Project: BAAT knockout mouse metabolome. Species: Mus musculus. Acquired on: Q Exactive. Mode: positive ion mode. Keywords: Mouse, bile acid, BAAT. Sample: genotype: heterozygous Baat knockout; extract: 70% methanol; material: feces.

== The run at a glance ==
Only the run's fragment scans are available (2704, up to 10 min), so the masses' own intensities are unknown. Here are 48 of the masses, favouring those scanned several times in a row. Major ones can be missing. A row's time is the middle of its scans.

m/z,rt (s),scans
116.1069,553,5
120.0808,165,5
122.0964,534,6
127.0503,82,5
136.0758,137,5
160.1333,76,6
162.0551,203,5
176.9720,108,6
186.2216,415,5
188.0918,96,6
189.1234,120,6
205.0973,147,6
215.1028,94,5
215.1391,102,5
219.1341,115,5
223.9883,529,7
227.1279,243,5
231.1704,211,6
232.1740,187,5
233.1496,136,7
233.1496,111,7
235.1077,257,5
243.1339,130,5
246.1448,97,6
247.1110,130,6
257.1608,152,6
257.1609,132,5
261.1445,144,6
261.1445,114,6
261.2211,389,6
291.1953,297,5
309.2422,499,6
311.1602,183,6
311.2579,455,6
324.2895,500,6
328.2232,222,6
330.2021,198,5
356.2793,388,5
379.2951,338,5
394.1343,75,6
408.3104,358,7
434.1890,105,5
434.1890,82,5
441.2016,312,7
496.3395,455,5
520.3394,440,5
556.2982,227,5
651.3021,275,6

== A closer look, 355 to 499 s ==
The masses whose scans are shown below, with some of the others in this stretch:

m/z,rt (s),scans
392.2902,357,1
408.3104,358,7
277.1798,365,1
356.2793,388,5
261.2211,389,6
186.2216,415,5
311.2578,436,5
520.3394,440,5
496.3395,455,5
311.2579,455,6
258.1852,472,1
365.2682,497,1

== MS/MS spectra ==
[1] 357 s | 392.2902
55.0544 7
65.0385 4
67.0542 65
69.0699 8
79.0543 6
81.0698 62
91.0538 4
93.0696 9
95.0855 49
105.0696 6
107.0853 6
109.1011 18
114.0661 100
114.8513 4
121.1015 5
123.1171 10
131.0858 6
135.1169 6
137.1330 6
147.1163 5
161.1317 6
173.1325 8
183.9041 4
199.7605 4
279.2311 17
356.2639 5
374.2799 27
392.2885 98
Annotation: Best ion formula, uncertain: C22H38N3O3+.
Assigned peaks:
- 55.0544 C4H7+
- 67.0542 C5H7+
- 69.0699 C5H9+
- 79.0543 C6H7+
- 81.0698 C6H9+
- 91.0538 C7H7+
- 93.0696 C7H9+
- 95.0855 C7H11+
- 105.0696 C8H9+
- 107.0853 C8H11+
- 109.1011 C8H13+
- 114.0661 C4H8N3O+
- 121.1015 C9H13+
- 123.1171 C9H15+
- 131.0858 C10H11+
- 135.1169 C10H15+
- 137.1330 C10H17+
- 147.1163 C11H15+
- 161.1317 C12H17+
- 173.1325 C13H17+
- 279.2311 C18H31O2+ (loss of C4H7N3O)
- 374.2799 C22H36N3O2+ (loss of H2O)
- 392.2885 C22H38N3O3+ precursor

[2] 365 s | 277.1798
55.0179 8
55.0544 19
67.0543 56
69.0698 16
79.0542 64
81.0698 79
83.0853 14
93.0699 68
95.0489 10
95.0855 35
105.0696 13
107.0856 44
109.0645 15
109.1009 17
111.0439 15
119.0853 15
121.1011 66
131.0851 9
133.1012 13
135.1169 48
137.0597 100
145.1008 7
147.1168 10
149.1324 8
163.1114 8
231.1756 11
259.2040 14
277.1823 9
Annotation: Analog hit: 4,4a-Dimethyl-6-prop-1-en-2-yl-1,3,4,5,6,7-hexahydronaphthalen-2-one | C=C(C)C1CC=C2CC(=O)CC(C)C2(C)C1 | [M+H]+ | delta +58.0055 | +C2H2O2. Likely C17H24O3, observed as [M+H]+. The formula is firmer than the structure.
Assigned peaks:
- 55.0179 C3H3O+
- 55.0544 C4H7+
- 67.0543 C5H7+
- 69.0698 C5H9+
- 79.0542 C6H7+ (loss of C11H18O3)
- 81.0698 C6H9+ (loss of C11H16O3)
- 83.0853 C6H11+ (loss of C11H14O3)
- 93.0699 C7H9+ (loss of C10H16O3)
- 95.0489 C6H7O+ (loss of C11H18O2)
- 95.0855 C7H11+ (loss of C10H14O3)
- 105.0696 C8H9+ (loss of C9H16O3)
- 107.0856 C8H11+ (loss of C9H14O3)
- 109.0645 C7H9O+ (loss of C10H16O2)
- 109.1009 C8H13+ (loss of C9H12O3)
- 111.0439 C6H7O2+ (loss of C11H18O)
- 119.0853 C9H11+ (loss of C8H14O3)
- 121.1011 C9H13+ (loss of C8H12O3)
- 131.0851 C10H11+ (loss of C7H14O3)
- 133.1012 C10H13+ (loss of C7H12O3)
- 135.1169 C10H15+ (loss of C7H10O3)
- 137.0597 C8H9O2+ (loss of C9H16O)
- 145.1008 C11H13+ (loss of C6H12O3)
- 149.1324 C11H17+ (loss of C6H8O3)
- 163.1114 C11H15O+ (loss of C6H10O2)
- 277.1823 C17H25O3+ precursor

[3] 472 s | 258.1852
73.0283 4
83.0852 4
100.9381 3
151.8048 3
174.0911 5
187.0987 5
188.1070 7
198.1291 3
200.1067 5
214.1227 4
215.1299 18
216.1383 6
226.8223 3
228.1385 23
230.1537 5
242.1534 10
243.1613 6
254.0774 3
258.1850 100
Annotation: Ion formula C17H24NO+; adduct and structure open.
Assigned peaks:
- 83.0852 C6H11+ (loss of C11H13NO)
- 174.0911 C11H12NO+ (loss of C6H12)
- 187.0987 C12H13NO+•
- 188.1070 C12H14NO+ (loss of C5H10)
- 200.1067 C13H14NO+ (loss of C4H10)
- 214.1227 C14H16NO+ (loss of C3H8)
- 215.1299 C14H17NO+•
- 216.1383 C14H18NO+ (loss of C3H6)
- 228.1385 C15H18NO+ (loss of C2H6)
- 230.1537 C15H20NO+ (loss of C2H4)
- 242.1534 C16H20NO+ (loss of CH4)
- 243.1613 C16H21NO+•
- 258.1850 C17H24NO+ precursor

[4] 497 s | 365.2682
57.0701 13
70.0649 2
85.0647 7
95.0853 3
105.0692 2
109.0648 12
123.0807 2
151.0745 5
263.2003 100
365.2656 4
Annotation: Ion formula C22H37O4+; adduct and structure open.
Assigned peaks:
- 57.0701 C4H9+
- 85.0647 C5H9O+
- 109.0648 C7H9O+
- 151.0745 C9H11O2+
- 263.2003 C17H27O2+ (loss of C5H10O2)
- 365.2656 C22H37O4+ precursor

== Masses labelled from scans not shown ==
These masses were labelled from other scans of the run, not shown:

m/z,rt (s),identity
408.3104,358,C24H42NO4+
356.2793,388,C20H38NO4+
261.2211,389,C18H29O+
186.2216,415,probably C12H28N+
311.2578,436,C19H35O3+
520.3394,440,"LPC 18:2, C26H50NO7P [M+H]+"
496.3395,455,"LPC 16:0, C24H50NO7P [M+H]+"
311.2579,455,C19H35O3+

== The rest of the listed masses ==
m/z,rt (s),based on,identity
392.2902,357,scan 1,tentatively C22H38N3O3+
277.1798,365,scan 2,probably C17H24O3 [M+H]+
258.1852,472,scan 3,C17H24NO+
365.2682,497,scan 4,C22H37O4+